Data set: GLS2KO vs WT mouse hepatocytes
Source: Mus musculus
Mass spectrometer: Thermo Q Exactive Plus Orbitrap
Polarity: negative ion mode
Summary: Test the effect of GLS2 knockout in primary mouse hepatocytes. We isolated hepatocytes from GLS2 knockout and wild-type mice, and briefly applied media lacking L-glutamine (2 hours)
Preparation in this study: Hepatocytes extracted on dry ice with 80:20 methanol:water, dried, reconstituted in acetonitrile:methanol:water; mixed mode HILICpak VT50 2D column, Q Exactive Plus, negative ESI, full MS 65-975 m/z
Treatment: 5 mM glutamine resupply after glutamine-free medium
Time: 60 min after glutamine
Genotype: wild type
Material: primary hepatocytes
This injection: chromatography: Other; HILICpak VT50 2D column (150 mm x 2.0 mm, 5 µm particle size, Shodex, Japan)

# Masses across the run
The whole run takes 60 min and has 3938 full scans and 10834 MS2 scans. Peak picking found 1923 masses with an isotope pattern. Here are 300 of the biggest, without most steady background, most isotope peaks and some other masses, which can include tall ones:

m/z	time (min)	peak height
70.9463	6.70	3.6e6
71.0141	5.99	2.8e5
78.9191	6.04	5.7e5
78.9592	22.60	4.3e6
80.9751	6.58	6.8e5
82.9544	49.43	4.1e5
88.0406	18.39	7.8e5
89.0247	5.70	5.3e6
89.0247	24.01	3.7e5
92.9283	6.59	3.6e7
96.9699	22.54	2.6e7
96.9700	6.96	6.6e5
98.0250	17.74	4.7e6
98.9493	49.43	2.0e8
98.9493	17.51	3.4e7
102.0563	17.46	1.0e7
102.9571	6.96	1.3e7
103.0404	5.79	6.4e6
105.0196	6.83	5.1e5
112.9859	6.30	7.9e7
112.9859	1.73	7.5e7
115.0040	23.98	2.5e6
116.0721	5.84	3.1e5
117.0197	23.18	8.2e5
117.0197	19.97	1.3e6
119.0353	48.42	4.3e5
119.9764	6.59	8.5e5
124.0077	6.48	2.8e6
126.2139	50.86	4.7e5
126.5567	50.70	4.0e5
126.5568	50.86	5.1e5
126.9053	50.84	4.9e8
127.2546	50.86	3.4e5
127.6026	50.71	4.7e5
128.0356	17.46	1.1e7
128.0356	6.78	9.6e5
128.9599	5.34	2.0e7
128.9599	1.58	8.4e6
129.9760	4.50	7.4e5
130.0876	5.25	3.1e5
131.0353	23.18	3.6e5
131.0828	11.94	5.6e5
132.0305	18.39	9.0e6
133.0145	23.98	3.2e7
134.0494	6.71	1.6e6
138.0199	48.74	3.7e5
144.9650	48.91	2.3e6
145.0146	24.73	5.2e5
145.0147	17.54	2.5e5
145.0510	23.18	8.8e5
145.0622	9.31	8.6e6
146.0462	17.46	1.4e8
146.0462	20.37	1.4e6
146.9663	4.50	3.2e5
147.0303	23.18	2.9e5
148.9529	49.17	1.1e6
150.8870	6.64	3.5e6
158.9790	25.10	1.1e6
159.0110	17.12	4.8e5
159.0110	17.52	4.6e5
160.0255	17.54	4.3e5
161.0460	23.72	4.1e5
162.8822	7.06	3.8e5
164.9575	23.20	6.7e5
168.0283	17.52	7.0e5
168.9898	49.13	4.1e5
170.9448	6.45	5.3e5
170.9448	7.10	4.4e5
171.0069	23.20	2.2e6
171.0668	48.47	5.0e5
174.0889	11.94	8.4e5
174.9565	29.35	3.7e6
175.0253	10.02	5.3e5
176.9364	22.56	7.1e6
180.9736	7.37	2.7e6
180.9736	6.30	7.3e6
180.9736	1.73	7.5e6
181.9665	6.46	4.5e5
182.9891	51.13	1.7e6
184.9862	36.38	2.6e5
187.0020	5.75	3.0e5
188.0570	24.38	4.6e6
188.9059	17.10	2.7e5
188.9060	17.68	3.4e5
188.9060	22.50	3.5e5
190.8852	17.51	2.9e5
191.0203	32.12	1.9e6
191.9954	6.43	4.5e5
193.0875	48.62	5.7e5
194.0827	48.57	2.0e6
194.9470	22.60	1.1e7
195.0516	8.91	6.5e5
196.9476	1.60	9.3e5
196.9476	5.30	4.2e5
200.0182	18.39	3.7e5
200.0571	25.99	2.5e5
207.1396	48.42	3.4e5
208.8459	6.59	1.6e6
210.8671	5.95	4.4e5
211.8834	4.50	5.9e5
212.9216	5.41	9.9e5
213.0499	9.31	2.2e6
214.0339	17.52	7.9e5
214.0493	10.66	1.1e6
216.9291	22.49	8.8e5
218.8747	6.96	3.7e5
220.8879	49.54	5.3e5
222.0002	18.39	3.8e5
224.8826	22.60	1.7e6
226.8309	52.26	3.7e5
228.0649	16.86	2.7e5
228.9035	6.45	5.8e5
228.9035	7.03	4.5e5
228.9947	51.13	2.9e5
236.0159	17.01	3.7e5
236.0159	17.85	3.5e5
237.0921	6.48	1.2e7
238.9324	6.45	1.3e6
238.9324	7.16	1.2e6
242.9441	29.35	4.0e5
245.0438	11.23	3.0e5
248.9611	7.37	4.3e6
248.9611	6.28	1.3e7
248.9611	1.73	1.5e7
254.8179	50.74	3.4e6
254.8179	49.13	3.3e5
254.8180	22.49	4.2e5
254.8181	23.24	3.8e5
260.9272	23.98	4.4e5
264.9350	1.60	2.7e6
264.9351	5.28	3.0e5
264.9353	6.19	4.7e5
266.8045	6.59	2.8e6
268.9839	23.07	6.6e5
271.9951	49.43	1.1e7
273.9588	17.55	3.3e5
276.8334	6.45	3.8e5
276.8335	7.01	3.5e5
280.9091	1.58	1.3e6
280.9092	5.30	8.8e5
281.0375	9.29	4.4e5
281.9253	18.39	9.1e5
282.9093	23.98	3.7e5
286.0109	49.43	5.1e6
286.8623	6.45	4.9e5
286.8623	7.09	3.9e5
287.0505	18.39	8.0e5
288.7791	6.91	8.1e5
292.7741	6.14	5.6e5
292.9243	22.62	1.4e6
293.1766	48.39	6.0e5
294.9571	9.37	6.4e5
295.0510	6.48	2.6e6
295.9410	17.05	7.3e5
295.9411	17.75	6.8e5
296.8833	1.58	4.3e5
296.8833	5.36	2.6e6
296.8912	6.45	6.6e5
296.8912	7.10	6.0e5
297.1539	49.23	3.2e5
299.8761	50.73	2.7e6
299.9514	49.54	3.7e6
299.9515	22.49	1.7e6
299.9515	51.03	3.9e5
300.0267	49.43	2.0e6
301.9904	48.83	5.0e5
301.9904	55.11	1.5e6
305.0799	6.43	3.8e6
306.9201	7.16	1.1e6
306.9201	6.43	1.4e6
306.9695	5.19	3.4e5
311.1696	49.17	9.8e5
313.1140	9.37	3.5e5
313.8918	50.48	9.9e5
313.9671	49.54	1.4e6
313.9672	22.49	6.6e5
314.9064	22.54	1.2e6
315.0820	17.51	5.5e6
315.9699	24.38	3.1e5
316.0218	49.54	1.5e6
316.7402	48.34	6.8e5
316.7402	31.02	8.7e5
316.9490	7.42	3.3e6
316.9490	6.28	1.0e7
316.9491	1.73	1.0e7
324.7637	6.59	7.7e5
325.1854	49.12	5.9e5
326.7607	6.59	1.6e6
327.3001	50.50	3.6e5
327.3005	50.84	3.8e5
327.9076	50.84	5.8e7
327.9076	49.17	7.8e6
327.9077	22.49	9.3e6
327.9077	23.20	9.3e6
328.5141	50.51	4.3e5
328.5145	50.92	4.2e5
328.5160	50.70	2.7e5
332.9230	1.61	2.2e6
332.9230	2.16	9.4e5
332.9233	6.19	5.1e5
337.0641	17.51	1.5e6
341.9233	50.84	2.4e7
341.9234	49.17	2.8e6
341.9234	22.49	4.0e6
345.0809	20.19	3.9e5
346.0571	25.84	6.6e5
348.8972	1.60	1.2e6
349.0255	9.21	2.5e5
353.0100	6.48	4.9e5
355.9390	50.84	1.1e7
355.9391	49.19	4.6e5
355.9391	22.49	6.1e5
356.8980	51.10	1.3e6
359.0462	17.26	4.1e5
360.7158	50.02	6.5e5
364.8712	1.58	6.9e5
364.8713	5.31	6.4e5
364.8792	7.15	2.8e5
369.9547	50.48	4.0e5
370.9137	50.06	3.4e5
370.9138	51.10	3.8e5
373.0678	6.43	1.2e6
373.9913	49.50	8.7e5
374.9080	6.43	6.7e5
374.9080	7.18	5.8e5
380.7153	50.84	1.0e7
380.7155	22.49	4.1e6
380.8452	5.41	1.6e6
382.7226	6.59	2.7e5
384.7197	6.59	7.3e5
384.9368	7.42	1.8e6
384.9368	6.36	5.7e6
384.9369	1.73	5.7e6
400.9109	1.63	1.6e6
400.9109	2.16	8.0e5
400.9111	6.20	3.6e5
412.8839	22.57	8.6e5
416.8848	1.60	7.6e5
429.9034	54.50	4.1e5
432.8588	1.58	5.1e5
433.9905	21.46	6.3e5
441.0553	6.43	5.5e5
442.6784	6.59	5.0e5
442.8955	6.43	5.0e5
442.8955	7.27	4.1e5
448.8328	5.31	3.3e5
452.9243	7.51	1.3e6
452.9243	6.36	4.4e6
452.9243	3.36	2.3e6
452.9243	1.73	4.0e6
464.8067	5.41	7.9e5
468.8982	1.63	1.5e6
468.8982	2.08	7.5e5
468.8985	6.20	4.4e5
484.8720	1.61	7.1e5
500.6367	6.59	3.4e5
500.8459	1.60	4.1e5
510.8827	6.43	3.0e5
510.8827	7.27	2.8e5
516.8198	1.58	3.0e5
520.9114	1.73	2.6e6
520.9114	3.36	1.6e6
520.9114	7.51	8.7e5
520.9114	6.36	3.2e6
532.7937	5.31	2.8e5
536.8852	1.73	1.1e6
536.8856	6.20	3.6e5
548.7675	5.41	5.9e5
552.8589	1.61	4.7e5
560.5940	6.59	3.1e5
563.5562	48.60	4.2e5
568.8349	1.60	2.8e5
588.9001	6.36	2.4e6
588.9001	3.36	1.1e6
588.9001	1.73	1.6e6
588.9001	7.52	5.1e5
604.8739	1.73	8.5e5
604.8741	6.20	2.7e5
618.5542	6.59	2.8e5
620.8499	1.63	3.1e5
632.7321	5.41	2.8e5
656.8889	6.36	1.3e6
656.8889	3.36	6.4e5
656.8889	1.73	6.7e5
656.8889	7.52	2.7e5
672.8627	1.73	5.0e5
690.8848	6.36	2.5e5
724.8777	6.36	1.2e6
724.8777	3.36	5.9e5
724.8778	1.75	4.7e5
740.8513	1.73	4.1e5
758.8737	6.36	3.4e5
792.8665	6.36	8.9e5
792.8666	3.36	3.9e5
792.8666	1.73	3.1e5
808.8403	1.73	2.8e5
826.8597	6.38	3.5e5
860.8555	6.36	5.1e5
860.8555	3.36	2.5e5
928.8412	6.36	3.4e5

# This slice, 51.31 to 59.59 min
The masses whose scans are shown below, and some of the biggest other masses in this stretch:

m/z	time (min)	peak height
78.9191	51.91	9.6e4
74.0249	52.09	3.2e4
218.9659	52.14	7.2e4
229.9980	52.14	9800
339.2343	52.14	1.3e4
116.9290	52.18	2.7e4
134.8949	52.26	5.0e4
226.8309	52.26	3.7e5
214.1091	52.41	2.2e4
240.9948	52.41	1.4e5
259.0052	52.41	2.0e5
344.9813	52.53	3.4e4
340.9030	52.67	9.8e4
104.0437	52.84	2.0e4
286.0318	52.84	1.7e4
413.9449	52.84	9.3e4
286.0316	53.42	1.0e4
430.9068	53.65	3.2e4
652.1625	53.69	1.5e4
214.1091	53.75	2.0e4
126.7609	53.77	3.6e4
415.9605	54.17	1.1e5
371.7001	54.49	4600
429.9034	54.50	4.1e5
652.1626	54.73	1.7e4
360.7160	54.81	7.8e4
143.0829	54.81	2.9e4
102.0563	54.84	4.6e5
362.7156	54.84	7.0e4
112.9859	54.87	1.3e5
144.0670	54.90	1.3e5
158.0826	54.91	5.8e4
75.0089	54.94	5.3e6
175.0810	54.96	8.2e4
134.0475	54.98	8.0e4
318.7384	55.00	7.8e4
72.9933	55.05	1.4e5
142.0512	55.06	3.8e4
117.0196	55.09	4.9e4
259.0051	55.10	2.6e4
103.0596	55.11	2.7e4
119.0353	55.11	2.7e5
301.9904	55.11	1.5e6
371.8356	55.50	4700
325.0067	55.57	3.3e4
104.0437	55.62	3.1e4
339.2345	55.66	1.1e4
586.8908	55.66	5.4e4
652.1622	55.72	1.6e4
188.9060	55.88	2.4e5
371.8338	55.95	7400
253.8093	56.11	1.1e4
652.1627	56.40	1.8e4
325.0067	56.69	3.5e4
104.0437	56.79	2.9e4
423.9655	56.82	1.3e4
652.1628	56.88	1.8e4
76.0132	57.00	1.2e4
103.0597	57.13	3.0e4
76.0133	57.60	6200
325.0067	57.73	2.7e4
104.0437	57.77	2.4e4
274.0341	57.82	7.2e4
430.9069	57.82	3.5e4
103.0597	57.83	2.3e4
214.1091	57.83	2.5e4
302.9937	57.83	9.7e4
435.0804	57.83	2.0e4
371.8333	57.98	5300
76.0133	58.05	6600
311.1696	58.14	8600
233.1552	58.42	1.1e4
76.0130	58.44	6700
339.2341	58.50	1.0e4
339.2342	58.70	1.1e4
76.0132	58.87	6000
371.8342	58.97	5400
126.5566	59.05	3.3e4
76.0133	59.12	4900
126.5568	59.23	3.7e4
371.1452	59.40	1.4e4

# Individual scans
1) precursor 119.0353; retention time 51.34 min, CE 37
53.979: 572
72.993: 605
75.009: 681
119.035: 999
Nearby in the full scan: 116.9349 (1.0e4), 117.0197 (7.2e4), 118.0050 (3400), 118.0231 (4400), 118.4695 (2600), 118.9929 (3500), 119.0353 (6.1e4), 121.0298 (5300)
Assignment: Ion formula C4H7O4-; adduct and structure open. Estimated probability 1.00.
Assigned peaks: 72.993: C2HO3- | 75.009: C2H3O3- | 119.035: C4H7O4- precursor

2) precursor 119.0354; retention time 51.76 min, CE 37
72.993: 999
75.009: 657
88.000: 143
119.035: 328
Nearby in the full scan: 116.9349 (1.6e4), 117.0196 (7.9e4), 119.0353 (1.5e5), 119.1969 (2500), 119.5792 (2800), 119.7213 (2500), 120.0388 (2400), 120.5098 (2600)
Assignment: Ion formula C4H7O4-; adduct and structure open. Estimated probability 1.00.
Assigned peaks: 72.993: C2HO3- | 75.009: C2H3O3- | 119.035: C4H7O4- precursor

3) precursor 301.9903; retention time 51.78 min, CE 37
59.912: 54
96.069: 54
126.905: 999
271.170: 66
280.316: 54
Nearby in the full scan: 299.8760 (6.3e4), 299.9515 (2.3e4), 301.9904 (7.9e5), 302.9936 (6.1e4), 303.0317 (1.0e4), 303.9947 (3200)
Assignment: Reads as inorganic or metal-containing ion. Estimated probability 0.65.

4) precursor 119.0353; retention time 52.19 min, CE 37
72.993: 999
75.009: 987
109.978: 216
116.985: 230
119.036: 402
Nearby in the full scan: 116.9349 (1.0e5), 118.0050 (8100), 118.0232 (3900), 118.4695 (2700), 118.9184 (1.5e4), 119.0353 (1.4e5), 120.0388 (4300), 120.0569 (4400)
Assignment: Ion formula C4H7O4-; adduct and structure open. Estimated probability 1.00.
Assigned peaks: 72.993: C2HO3- | 75.009: C2H3O3- | 119.036: C4H7O4- precursor

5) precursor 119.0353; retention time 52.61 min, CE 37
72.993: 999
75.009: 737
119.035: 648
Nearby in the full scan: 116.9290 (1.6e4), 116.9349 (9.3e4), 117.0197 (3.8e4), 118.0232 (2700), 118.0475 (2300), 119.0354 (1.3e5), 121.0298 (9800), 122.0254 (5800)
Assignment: Ion formula C4H7O4-; adduct and structure open. Estimated probability 1.00.
Assigned peaks: 72.993: C2HO3- | 75.009: C2H3O3- | 119.035: C4H7O4- precursor

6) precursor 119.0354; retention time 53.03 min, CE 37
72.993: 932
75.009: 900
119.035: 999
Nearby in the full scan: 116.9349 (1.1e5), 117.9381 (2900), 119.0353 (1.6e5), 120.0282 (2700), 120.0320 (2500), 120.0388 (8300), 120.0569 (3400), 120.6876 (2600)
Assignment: Ion formula C4H7O4-; adduct and structure open. Estimated probability 1.00.
Assigned peaks: 72.993: C2HO3- | 75.009: C2H3O3- | 119.035: C4H7O4- precursor

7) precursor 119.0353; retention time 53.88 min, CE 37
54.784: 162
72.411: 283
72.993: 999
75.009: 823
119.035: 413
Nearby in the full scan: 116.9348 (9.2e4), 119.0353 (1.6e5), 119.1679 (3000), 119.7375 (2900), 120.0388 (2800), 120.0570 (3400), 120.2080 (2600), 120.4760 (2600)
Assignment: Ion formula C4H7O4-; adduct and structure open. Estimated probability 1.00.
Assigned peaks: 72.993: C2HO3- | 75.009: C2H3O3- | 119.035: C4H7O4- precursor

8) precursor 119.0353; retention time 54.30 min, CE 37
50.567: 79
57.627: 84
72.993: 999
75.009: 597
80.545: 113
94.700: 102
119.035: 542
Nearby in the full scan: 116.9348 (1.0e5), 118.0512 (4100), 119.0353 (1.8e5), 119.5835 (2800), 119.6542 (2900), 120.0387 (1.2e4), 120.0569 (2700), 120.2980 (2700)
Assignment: Ion formula C4H7O4-; adduct and structure open. Estimated probability 1.00.
Assigned peaks: 72.993: C2HO3- | 75.009: C2H3O3- | 119.035: C4H7O4- precursor

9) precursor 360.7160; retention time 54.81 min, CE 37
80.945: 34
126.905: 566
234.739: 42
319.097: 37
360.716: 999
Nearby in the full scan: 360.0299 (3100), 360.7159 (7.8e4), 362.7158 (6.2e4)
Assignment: Reads as inorganic or metal-containing ion. Estimated probability 0.65.

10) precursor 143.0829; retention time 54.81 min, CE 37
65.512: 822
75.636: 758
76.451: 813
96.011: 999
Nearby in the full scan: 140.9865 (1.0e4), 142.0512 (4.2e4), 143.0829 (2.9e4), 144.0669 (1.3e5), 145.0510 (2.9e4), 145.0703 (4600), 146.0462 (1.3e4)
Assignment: Tentative composition C6H11N2O2-. This scan alone may not settle the call. Much of the strong signal is not assigned to this ion.

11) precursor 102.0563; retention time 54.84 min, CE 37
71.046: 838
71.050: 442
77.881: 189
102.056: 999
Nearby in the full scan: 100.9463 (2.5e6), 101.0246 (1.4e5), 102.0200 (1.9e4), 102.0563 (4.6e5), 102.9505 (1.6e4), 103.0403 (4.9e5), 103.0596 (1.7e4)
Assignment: Ion formula C4H8NO2-; adduct and structure open. May be an in-source fragment.

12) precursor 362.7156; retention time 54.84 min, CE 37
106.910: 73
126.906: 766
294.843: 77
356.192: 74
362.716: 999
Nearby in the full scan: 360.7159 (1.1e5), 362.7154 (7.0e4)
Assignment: Reads as inorganic or metal-containing ion. Estimated probability 0.65.

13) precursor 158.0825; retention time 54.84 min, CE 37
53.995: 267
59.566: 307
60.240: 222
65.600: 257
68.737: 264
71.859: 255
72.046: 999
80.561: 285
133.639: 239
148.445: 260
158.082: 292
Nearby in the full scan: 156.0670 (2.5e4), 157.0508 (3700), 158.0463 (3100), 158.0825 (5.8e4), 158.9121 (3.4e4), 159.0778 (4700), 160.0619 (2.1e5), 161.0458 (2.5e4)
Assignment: Ion formula C7H12NO3-; adduct and structure open. This scan alone may not settle the call. Much of the strong signal is not assigned to this ion.

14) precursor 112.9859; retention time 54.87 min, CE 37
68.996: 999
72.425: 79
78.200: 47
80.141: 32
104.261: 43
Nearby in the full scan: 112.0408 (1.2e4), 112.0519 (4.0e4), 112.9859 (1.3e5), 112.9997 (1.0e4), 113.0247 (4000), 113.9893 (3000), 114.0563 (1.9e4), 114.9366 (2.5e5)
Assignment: Likely Trifluoroacetic acid, O=C(O)C(F)(F)F (C2HF3O2, [M-H]-). This scan alone may not settle the call. Estimated probability 0.77.
Assigned peaks: 68.996: CF3-
Ranked candidates for C2HF3O2 [M-H]-: Trifluoroacetic acid, O=C(O)C(F)(F)F (0.77) | not listed (0.23)

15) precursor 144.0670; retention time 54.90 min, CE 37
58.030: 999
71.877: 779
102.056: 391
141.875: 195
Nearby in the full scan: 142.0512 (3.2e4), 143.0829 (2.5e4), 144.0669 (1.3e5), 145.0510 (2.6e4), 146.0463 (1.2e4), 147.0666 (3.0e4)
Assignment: Tentatively 4-acetamidobutanoate, CC(=O)NCCCC(=O)O (C6H11NO3, [M-H]-). Estimated probability 0.51.
Assigned peaks: 58.030: C2H4NO- | 102.056: C4H8NO2-
Ranked candidates for C6H11NO3 [M-H]-: 4-acetamidobutanoate, CC(=O)NCCCC(=O)O (0.51) | 2-acetamidobutanoic acid, CCC(NC(C)=O)C(=O)O (0.07) | not listed (0.42)

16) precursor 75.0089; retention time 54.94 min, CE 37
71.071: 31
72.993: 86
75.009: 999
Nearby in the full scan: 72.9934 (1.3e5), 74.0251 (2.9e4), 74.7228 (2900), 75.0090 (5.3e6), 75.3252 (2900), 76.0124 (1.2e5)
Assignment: Ion formula C2H3O3-; adduct and structure open.

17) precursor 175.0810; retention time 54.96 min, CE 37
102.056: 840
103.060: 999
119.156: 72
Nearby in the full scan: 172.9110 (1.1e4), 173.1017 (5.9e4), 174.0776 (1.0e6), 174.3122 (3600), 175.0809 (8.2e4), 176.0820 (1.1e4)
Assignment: Ion C8H15O2S-, likely [M-H]- of C8H16O2S; structure open. Estimated probability 0.85.
Assigned peaks: 103.060: C5H11S-
Ranked candidates for C8H16O2S [M-H]-: 3-(3-methylbutylsulfanyl)propanoic acid, CC(C)CCSCCC(=O)O (0.18) | 3-pentylsulfanylpropanoic acid, CCCCCSCCC(=O)O (0.15) | not listed (0.67)

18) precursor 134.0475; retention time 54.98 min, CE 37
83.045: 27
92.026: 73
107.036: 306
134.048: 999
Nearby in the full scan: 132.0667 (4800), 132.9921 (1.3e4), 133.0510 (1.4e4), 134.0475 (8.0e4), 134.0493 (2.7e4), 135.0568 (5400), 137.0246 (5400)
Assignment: Tentatively Adenine, Nc1nc[nH]c2ncnc1-2 (C5H5N5, [M-H]-). Estimated probability 0.57.
Assigned peaks: 92.026: C4H2N3- | 107.036: C4H3N4- | 134.048: C5H4N5- precursor
Ranked candidates for C5H5N5 [M-H]-: Adenine, Nc1nc[nH]c2ncnc1-2 (0.57) | 1H-Pyrazolo[3,4-d]pyrimidin-4-amine, Nc1ncnc2[nH]ncc12 (0.16) | not listed (0.27)

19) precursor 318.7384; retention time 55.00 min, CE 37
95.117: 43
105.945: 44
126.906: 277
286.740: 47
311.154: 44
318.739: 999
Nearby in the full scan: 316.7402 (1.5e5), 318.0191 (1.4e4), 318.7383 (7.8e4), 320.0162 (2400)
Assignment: Reads as inorganic or metal-containing ion. Estimated probability 0.65.

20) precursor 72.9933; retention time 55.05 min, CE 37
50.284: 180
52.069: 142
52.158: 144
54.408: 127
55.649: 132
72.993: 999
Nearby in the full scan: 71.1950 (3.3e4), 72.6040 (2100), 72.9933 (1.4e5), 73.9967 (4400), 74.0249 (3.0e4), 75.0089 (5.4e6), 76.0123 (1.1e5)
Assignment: Tentative composition C2HO3-. May be an in-source fragment.

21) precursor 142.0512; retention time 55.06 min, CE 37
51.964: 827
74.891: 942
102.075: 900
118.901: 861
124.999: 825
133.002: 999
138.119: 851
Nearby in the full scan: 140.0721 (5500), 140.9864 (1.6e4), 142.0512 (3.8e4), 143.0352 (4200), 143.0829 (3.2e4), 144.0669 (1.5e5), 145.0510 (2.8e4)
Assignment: Tentative composition C6H8NO3-. Much of the strong signal is not assigned to this ion.

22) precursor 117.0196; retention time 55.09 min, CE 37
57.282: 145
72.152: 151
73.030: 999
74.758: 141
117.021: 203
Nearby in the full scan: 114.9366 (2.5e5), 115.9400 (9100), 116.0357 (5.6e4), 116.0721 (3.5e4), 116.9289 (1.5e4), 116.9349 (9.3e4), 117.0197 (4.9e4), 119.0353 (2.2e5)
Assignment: Ion formula C4H5O4-; adduct and structure open. This scan alone may not settle the call. Estimated probability 0.98. The spectrum may be mixed.
Assigned peaks: 73.030: C3H5O2- | 117.021: C4H5O4- precursor

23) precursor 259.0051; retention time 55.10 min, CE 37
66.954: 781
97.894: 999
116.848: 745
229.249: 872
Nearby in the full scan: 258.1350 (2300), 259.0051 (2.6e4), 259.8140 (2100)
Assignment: Reads as inorganic or metal-containing ion. Estimated probability 0.65.

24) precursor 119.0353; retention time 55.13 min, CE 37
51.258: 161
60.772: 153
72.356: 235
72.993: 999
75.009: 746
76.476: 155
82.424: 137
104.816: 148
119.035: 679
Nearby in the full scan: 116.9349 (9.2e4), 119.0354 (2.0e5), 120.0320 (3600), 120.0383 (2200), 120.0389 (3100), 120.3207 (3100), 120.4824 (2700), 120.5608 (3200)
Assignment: Ion formula C4H7O4-; adduct and structure open. Estimated probability 1.00.
Assigned peaks: 72.993: C2HO3- | 75.009: C2H3O3- | 119.035: C4H7O4- precursor

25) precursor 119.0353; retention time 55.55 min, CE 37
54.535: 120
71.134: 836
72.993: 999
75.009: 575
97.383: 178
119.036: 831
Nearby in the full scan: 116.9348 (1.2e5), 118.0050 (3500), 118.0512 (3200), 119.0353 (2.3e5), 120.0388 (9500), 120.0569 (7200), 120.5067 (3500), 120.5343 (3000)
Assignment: Ion formula C4H7O4-; adduct and structure open. Estimated probability 1.00.
Assigned peaks: 72.993: C2HO3- | 75.009: C2H3O3- | 119.036: C4H7O4- precursor

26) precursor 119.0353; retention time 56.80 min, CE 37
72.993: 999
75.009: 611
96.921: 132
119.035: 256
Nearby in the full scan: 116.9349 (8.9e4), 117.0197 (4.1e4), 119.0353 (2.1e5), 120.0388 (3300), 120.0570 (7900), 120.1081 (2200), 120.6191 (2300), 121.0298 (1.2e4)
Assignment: Ion formula C4H7O4-; adduct and structure open. Estimated probability 1.00.
Assigned peaks: 72.993: C2HO3- | 75.009: C2H3O3- | 119.035: C4H7O4- precursor

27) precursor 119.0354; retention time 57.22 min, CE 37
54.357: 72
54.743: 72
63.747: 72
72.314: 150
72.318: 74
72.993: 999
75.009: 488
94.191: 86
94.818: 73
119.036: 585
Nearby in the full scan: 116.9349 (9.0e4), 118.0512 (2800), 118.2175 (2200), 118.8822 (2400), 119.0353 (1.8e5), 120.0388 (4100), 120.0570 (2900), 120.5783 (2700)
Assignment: Ion formula C4H7O4-; adduct and structure open. Estimated probability 1.00.
Assigned peaks: 72.993: C2HO3- | 75.009: C2H3O3- | 119.036: C4H7O4- precursor

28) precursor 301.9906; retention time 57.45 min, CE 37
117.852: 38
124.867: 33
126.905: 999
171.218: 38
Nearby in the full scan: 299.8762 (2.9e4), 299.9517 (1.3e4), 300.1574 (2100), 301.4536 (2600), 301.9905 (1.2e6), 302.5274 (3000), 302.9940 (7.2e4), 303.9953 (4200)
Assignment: Reads as inorganic or metal-containing ion. Estimated probability 0.65.

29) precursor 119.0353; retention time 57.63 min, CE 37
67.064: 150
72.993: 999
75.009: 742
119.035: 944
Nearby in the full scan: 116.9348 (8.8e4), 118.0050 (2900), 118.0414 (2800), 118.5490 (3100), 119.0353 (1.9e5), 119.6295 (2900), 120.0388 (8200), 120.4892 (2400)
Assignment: Ion formula C4H7O4-; adduct and structure open. Estimated probability 1.00.
Assigned peaks: 72.993: C2HO3- | 75.009: C2H3O3- | 119.035: C4H7O4- precursor

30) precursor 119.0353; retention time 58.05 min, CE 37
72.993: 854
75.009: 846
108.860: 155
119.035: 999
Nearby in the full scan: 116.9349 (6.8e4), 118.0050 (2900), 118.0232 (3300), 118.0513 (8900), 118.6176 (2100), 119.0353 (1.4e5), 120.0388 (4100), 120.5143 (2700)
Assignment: Ion formula C4H7O4-; adduct and structure open. Estimated probability 1.00.
Assigned peaks: 72.993: C2HO3- | 75.009: C2H3O3- | 119.035: C4H7O4- precursor

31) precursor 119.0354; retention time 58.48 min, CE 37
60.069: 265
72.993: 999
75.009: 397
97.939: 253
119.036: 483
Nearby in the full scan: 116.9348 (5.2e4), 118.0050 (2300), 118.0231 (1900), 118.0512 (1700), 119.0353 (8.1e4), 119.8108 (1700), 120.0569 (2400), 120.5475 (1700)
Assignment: Ion formula C4H7O4-; adduct and structure open. Estimated probability 1.00.
Assigned peaks: 72.993: C2HO3- | 75.009: C2H3O3- | 119.036: C4H7O4- precursor

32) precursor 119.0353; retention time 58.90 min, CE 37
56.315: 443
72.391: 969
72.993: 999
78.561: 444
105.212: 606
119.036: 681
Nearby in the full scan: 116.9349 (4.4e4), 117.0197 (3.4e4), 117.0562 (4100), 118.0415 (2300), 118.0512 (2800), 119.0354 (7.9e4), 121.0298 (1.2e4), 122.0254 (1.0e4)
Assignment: Ion formula C4H7O4-; adduct and structure open. This scan alone may not settle the call. Much of the strong signal is not assigned to this ion.

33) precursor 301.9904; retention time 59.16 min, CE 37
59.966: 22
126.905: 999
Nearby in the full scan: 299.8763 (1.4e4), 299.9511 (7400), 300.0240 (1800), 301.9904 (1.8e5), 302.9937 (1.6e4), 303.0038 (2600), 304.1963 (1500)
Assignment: Reads as inorganic or metal-containing ion. Estimated probability 0.65.

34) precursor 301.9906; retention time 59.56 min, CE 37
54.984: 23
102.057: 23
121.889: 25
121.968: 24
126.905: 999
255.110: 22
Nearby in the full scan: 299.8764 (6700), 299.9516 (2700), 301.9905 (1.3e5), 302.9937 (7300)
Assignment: Reads as inorganic or metal-containing ion. Estimated probability 0.65.

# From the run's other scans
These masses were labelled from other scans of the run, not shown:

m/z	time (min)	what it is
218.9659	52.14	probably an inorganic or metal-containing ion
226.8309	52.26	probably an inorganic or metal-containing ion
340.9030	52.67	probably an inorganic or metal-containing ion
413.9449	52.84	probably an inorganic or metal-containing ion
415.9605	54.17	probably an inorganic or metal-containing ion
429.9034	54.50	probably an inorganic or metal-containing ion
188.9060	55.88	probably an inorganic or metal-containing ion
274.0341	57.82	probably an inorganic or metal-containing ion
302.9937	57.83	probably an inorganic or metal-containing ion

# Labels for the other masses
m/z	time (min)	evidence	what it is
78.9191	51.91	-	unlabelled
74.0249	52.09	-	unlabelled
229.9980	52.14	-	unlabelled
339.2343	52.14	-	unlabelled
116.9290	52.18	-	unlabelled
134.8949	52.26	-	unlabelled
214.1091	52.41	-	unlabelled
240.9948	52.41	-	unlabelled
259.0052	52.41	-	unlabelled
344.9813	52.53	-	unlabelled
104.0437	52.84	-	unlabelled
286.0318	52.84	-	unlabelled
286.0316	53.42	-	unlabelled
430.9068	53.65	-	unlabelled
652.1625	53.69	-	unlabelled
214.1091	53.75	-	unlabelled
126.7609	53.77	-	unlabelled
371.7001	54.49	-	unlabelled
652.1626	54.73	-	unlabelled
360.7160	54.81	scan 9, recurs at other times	probably an inorganic or metal-containing ion (perhaps background, or a peak's tail)
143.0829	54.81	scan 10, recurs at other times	tentatively C6H11N2O2- (the spectrum may be mixed) (perhaps background, or a peak's tail)
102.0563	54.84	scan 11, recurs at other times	probably C4H8NO2- (perhaps background, or a peak's tail)
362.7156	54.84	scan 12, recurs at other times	probably an inorganic or metal-containing ion (perhaps background, or a peak's tail)
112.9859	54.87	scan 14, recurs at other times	likely Trifluoroacetic acid, C2HF3O2 [M-H]-, usually a lab contaminant (perhaps background, or a peak's tail)
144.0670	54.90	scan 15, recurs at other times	tentatively 4-acetamidobutanoate, C6H11NO3 [M-H]- (perhaps background, or a peak's tail)
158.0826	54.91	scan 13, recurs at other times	probably C7H12NO3- (the spectrum may be mixed) (perhaps background, or a peak's tail)
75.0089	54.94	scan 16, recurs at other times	probably C2H3O3- (perhaps background, or a peak's tail)
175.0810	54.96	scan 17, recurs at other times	probably C8H16O2S [M-H]- (perhaps background, or a peak's tail)
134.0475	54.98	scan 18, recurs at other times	tentatively Adenine, C5H5N5 [M-H]- (perhaps background, or a peak's tail)
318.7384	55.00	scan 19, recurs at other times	probably an inorganic or metal-containing ion (perhaps background, or a peak's tail)
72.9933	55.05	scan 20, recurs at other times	tentatively C2HO3- (perhaps background, or a peak's tail)
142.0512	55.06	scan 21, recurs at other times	tentatively C6H8NO3- (the spectrum may be mixed) (perhaps background, or a peak's tail)
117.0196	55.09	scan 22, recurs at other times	probably C4H5O4- (the spectrum may be mixed) (perhaps background, or a peak's tail)
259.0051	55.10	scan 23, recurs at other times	probably an inorganic or metal-containing ion (perhaps background, or a peak's tail)
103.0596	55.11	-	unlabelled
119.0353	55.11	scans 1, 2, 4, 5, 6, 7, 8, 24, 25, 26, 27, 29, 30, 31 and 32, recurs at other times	C4H7O4- (perhaps background, or a peak's tail)
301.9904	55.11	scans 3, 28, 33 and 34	probably an inorganic or metal-containing ion
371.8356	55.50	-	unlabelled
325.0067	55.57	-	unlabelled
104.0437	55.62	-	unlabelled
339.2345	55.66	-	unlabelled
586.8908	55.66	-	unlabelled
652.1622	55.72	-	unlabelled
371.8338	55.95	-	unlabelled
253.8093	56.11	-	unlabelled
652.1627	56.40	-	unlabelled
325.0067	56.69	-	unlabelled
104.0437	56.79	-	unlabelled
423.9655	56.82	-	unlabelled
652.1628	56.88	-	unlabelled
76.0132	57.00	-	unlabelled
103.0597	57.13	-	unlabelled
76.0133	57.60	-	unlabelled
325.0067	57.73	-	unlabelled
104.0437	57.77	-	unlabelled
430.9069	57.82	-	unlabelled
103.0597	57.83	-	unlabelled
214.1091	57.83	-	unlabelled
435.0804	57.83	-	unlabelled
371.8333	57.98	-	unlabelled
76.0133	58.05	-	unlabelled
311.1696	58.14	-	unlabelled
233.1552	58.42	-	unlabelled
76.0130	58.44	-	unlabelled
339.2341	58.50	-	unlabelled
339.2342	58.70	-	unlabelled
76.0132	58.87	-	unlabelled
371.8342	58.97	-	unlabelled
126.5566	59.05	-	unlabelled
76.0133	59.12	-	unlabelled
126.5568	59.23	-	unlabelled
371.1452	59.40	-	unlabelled